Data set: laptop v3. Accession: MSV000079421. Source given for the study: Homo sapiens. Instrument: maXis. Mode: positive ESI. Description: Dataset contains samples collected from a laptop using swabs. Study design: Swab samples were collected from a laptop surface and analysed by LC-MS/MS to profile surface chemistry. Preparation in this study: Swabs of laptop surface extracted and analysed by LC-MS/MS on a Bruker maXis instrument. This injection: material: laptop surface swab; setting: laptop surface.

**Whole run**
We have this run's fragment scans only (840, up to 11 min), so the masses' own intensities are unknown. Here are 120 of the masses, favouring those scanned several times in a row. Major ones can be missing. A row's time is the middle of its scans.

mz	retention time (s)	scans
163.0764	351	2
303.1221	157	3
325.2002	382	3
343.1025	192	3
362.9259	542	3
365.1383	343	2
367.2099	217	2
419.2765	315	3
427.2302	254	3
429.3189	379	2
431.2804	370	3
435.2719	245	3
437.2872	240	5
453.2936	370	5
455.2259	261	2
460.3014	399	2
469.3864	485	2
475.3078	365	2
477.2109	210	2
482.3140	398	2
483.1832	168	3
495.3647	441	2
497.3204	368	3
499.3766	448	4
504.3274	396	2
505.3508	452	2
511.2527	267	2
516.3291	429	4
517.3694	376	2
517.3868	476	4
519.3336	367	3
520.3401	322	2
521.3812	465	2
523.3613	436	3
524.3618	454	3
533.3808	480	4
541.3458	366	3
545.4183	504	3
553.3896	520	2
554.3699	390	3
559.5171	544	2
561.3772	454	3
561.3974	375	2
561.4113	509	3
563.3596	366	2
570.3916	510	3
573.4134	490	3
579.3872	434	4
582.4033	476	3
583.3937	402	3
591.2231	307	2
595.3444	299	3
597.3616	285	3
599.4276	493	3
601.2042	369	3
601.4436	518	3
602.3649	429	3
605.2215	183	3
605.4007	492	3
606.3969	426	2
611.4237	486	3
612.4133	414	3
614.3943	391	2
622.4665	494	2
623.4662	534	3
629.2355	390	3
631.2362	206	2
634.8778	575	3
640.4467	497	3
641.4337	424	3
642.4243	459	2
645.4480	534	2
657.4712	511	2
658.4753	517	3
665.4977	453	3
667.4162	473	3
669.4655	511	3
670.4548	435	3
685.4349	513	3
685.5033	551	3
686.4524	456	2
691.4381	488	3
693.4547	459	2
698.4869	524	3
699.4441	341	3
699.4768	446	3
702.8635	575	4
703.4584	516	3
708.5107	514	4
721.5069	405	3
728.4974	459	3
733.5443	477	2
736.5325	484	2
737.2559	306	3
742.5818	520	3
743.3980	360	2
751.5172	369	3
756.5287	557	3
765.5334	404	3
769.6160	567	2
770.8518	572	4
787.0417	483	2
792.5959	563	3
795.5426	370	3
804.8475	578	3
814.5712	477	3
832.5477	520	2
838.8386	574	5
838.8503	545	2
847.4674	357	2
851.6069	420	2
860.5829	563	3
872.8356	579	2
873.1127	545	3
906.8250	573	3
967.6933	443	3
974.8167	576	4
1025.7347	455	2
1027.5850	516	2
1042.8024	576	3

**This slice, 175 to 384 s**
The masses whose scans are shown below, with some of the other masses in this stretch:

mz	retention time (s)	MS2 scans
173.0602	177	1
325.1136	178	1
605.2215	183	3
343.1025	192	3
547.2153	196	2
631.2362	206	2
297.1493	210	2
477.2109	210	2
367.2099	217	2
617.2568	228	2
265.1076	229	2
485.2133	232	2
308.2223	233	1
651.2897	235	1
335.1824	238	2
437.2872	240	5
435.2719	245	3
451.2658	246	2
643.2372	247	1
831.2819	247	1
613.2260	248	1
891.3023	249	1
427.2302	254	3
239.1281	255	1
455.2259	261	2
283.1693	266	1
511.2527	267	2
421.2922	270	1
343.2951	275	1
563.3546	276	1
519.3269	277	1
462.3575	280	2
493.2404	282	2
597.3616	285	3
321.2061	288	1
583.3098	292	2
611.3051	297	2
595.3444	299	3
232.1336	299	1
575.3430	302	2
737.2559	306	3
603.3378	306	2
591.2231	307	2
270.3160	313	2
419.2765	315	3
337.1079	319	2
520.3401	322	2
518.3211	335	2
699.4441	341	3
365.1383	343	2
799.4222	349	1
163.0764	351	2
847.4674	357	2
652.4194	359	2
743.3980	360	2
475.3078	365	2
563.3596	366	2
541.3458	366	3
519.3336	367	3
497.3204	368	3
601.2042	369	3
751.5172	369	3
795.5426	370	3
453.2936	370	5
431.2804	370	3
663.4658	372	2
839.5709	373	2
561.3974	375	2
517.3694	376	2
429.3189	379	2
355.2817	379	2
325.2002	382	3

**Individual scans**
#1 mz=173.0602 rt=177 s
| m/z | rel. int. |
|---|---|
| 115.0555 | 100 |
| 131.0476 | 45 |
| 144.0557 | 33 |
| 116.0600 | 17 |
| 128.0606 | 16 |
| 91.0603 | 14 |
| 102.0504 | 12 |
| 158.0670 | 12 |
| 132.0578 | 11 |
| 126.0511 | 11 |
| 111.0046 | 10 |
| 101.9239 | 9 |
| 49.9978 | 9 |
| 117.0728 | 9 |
Tentative composition C11H9O2+. May be an in-source fragment.

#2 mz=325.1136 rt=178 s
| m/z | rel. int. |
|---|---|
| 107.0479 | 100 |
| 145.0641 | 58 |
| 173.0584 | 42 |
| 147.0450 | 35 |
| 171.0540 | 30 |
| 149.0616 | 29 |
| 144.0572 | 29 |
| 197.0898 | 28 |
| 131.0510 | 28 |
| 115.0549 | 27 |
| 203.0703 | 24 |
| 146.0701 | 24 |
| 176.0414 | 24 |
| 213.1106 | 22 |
Small ions: 115.0549 C9H7+.

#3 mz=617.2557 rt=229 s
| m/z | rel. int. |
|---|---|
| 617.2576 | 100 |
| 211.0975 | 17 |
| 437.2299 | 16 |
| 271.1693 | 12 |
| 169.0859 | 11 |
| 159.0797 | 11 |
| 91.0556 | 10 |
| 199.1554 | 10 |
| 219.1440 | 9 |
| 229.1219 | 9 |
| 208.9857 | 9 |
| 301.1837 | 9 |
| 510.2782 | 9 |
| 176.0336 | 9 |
Tentative composition C30H42NaO12+. A better scan would help confirm this.

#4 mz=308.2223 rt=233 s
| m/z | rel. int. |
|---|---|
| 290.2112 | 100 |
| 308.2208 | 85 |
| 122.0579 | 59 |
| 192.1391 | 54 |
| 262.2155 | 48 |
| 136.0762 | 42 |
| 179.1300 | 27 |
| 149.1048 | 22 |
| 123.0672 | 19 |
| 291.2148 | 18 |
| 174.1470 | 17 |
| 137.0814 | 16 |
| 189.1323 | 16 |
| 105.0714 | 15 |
C18H30NO3+; most likely C18H29NO3 as [M+H]+. No structure assigned.

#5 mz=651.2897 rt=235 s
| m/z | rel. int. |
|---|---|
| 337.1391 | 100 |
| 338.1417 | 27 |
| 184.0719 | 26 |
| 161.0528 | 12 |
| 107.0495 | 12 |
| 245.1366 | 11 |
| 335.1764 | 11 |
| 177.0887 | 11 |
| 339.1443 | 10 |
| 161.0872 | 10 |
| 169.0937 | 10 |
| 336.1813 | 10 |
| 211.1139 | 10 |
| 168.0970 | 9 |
Small ions: 107.0495 C7H7O+.

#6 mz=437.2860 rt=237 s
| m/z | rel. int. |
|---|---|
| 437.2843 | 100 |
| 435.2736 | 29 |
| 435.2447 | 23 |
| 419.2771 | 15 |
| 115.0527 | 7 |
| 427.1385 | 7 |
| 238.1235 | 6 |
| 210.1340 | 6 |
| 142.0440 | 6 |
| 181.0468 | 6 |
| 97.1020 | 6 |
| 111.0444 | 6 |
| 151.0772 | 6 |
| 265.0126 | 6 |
Precursor loses H2O to 419.2771. Small ions: 111.0444 C6H7O2+, 97.1020 C7H13+.

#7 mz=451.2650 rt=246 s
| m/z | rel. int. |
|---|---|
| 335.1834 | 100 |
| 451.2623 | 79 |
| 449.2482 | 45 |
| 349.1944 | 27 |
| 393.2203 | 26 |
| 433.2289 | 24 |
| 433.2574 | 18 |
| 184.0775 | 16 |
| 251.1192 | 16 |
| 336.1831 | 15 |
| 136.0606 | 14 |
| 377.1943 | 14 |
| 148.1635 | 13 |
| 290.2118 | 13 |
Not annotated.

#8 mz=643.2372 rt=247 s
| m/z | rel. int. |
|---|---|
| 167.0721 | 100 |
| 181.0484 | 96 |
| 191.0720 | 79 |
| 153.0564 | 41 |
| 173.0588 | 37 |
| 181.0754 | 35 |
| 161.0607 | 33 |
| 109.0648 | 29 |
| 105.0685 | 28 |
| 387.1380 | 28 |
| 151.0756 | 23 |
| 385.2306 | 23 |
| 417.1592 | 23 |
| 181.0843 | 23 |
C33H39O13+; most likely C33H38O13 as [M+H]+. No structure assigned. Some main peaks are unassigned, so the spectrum may be mixed.

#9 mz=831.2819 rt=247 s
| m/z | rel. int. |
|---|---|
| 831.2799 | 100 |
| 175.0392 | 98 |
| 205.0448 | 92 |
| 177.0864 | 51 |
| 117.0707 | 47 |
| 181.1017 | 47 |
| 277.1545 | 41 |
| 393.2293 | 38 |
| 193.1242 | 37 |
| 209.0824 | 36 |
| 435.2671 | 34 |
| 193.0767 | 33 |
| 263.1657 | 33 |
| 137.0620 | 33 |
Small ions: 117.0707 C9H9+.

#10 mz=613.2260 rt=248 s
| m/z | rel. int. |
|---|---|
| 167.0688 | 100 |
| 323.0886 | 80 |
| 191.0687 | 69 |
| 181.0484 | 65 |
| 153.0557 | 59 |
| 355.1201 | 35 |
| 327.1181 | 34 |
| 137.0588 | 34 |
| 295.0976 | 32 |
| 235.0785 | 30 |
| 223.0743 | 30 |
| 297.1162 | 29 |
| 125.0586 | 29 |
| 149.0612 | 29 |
Tentative composition C32H37O12+. A better scan would help confirm this.

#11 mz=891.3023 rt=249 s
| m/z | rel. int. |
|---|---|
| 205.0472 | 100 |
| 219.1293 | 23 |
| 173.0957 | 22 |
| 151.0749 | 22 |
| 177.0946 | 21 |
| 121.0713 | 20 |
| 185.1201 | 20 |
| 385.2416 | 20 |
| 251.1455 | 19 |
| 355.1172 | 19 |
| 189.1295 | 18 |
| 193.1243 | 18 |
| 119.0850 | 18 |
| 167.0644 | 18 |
Small ions: 119.0850 C9H11+.

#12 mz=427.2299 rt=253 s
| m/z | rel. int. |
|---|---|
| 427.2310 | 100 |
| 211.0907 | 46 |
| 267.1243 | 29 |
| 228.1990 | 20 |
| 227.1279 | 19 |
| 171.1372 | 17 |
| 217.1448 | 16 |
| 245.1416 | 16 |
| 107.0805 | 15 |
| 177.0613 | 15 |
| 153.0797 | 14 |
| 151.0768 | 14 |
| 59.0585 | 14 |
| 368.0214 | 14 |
Tentative composition C20H36NaO8+. This ion alone may not settle the call. Some main peaks are unassigned, so the spectrum may be mixed.

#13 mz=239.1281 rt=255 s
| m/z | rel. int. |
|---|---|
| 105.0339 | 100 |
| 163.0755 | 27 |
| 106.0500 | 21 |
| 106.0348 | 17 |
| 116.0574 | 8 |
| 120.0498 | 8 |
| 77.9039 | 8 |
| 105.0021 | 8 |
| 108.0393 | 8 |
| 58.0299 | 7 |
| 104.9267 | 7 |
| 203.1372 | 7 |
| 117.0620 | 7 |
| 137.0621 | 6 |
C13H19O4+; most likely C13H18O4 as [M+H]+. No structure assigned. A better scan would help confirm this. (p = 0.84).
Fragment ions:
  m/z 105.0339 C7H5O+
  m/z 163.0755 C10H11O2+

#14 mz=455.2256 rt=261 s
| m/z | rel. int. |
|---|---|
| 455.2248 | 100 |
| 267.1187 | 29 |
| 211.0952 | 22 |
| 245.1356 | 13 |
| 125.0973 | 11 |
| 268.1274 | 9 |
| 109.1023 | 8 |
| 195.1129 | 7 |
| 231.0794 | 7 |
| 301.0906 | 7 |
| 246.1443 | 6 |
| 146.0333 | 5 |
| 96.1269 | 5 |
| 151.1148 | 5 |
Tentative composition C21H36NaO9+. A better scan would help confirm this.

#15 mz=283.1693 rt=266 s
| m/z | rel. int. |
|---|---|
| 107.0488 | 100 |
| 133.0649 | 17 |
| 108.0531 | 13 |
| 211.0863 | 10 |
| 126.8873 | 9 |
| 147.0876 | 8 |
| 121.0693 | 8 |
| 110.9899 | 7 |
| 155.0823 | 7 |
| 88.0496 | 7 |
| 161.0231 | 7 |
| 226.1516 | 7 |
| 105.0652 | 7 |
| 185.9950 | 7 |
C19H23O2+; most likely C19H22O2 as [M+H]+. No structure assigned. (p = 0.82).
Fragment ions:
  m/z 107.0488 C7H7O+
  m/z 133.0649 C9H9O+

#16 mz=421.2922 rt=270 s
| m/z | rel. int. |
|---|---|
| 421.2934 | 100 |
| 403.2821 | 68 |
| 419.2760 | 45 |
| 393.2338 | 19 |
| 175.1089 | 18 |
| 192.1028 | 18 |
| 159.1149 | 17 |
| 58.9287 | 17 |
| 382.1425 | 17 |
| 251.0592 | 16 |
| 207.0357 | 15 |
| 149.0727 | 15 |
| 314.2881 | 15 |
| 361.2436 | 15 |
Precursor loses H2O to 403.2821. Formula candidates: C20H41N2O7+, score 0.30.

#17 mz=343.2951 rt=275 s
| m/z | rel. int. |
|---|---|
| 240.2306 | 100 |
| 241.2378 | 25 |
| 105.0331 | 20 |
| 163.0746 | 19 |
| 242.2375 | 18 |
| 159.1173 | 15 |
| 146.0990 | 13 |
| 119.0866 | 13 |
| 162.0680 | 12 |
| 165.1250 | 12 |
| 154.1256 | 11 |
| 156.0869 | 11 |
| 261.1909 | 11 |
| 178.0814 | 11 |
Tentative composition C19H39N2O3+.

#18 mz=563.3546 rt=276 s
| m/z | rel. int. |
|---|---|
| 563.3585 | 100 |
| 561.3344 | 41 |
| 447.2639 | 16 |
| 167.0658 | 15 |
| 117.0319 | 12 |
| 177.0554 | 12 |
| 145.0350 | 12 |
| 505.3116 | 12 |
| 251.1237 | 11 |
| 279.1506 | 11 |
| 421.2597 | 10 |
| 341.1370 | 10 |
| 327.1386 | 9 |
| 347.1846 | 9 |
Tentative composition C30H52NaO8+. A better scan would help confirm this.

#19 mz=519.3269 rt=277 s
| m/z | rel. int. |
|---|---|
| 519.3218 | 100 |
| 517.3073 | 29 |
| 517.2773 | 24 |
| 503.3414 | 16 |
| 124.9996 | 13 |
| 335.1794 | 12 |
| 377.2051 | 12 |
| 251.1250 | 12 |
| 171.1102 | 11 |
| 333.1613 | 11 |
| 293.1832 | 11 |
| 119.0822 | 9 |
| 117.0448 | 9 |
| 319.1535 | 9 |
Small ions: 117.0448 C7H5N2+.

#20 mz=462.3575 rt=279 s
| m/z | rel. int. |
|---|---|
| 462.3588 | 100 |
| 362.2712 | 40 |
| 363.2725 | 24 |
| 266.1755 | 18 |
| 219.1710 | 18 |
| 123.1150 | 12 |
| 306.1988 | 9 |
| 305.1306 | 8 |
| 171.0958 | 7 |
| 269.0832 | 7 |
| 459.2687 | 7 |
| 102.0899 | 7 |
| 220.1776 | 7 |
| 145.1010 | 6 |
Composition C28H48NO4+; not identified further.

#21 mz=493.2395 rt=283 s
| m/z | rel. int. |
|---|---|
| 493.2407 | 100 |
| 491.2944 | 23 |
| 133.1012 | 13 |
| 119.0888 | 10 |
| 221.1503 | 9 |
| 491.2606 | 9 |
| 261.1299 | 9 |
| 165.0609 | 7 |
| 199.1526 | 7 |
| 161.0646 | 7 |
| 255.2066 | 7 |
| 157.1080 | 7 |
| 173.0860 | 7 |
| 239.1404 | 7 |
Small ions: 157.1080 C6H13N4O+, 133.1012 C10H13+.

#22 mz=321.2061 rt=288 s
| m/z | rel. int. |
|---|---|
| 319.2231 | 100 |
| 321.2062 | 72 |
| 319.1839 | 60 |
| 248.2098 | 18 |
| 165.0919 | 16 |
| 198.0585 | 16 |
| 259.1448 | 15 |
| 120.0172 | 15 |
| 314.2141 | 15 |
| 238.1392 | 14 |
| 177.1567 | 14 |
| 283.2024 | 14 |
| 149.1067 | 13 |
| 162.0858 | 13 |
Tentative composition C19H29O4+. This spectrum alone may not be enough to confirm it. Some main peaks are unassigned, so the spectrum may be mixed.

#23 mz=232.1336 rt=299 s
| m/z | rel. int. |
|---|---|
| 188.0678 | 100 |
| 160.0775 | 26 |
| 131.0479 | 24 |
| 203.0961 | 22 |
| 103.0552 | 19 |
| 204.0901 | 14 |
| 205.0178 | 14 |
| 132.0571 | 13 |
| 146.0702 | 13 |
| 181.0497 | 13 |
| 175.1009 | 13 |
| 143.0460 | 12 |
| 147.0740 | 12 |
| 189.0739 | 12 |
Tentative composition C14H18NO2+. This spectrum alone may not be enough to confirm it. Some main peaks are unassigned, so the spectrum may be mixed.

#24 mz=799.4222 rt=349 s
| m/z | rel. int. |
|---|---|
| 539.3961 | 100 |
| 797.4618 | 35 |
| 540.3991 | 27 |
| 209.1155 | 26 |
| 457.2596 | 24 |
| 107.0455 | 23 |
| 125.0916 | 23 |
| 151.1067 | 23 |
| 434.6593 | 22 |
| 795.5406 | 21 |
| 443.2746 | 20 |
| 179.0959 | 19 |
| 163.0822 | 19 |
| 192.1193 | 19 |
Small ions: 151.1067 C5H15N2O3+.

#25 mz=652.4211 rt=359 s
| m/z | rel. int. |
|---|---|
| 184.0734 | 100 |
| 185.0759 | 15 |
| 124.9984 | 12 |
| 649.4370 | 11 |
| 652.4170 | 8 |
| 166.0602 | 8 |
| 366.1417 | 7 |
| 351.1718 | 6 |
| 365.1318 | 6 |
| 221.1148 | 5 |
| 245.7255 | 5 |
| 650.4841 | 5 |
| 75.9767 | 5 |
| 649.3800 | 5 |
Tentatively the lipid PS 26:0 (C32H62NO10P, [M+H]+). A better scan would help confirm this. (p = 0.69).
Fragment ions:
  m/z 184.0734 C5H15NO4P+
  m/z 351.1718 C19H28O4P+
  m/z 652.4170 precursor

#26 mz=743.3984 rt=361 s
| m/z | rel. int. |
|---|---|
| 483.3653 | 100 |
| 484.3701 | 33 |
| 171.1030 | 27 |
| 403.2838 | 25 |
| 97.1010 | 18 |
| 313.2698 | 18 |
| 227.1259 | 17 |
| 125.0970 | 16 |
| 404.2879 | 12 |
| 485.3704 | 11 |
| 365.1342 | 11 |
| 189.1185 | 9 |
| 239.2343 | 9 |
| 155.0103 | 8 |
Likely the lipid PI 25:1;O2 (C34H63O15P, [M+H]+). (p = 0.79).
Fragment ions:
  m/z 97.1010 C7H13+
  m/z 125.0970 C8H13O+
  m/z 155.0103 C3H8O5P+
  m/z 403.2838 C25H39O4+
  m/z 483.3653 C28H51O6+

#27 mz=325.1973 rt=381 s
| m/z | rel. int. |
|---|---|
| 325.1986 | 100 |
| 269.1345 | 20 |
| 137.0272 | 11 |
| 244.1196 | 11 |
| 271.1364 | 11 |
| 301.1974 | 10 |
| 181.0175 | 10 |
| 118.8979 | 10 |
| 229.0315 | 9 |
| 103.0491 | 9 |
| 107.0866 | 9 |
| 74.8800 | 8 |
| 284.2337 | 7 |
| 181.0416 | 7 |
Precursor loses C4H8 to 269.1345. Small ions: 103.0491 C3H7N2O2+.

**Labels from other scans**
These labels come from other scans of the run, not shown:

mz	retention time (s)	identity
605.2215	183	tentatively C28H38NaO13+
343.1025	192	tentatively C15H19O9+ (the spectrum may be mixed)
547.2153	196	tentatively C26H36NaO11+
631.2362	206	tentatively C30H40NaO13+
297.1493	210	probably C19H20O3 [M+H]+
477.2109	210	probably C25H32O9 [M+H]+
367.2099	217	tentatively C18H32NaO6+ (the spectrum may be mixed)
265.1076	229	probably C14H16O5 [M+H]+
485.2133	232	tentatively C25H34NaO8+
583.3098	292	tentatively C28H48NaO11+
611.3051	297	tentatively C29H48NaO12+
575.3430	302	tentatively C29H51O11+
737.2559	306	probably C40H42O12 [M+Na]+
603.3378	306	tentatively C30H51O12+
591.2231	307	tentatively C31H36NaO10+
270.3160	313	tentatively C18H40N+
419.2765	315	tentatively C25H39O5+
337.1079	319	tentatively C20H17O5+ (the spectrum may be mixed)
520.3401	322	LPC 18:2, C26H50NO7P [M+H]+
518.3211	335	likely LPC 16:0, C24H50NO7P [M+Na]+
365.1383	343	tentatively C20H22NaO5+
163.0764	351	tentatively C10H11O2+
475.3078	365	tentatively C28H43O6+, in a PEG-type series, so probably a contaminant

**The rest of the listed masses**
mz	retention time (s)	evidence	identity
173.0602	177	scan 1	tentatively C11H9O2+
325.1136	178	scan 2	unknown
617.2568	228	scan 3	tentatively C30H42NaO12+
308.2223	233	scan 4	probably C18H29NO3 [M+H]+
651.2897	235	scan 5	unknown
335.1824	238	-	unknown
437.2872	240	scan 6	unknown
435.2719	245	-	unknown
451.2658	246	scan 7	unknown
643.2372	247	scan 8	probably C33H38O13 [M+H]+ (the spectrum may be mixed)
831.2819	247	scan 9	unknown
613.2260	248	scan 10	tentatively C32H37O12+
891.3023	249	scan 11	unknown
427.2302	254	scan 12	tentatively C20H36NaO8+ (the spectrum may be mixed)
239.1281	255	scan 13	probably C13H18O4 [M+H]+
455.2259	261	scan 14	tentatively C21H36NaO9+
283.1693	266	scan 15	probably C19H22O2 [M+H]+
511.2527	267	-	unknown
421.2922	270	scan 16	unknown
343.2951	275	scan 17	tentatively C19H39N2O3+
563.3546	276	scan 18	tentatively C30H52NaO8+
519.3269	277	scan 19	unknown
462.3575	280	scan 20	probably C28H48NO4+
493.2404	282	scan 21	unknown
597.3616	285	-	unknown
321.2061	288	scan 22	tentatively C19H29O4+ (the spectrum may be mixed)
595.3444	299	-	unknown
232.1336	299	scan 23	tentatively C14H18NO2+ (the spectrum may be mixed)
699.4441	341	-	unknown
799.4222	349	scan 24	unknown
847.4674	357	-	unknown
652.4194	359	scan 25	tentatively PS 26:0, C32H62NO10P [M+H]+
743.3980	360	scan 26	likely PI 25:1;O2, C34H63O15P [M+H]+
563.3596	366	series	likely an ethoxylated polymer, in a series 44.026 Da apart in neutral mass
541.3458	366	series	likely an ethoxylated polymer, in a series 44.026 Da apart in neutral mass
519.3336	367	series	likely an ethoxylated polymer, in a series 44.026 Da apart in neutral mass
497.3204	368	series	likely an ethoxylated polymer, in a series 44.026 Da apart in neutral mass
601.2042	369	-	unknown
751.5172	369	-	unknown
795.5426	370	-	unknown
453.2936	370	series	likely an ethoxylated polymer, in a series 44.026 Da apart in neutral mass
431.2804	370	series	likely an ethoxylated polymer, in a series 44.026 Da apart in neutral mass
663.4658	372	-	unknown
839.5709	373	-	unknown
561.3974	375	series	likely an ethoxylated polymer, in a series 44.026 Da apart in neutral mass
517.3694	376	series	likely an ethoxylated polymer, in a series 44.026 Da apart in neutral mass
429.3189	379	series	likely an ethoxylated polymer, in a series 44.026 Da apart in neutral mass
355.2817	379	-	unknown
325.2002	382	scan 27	unknown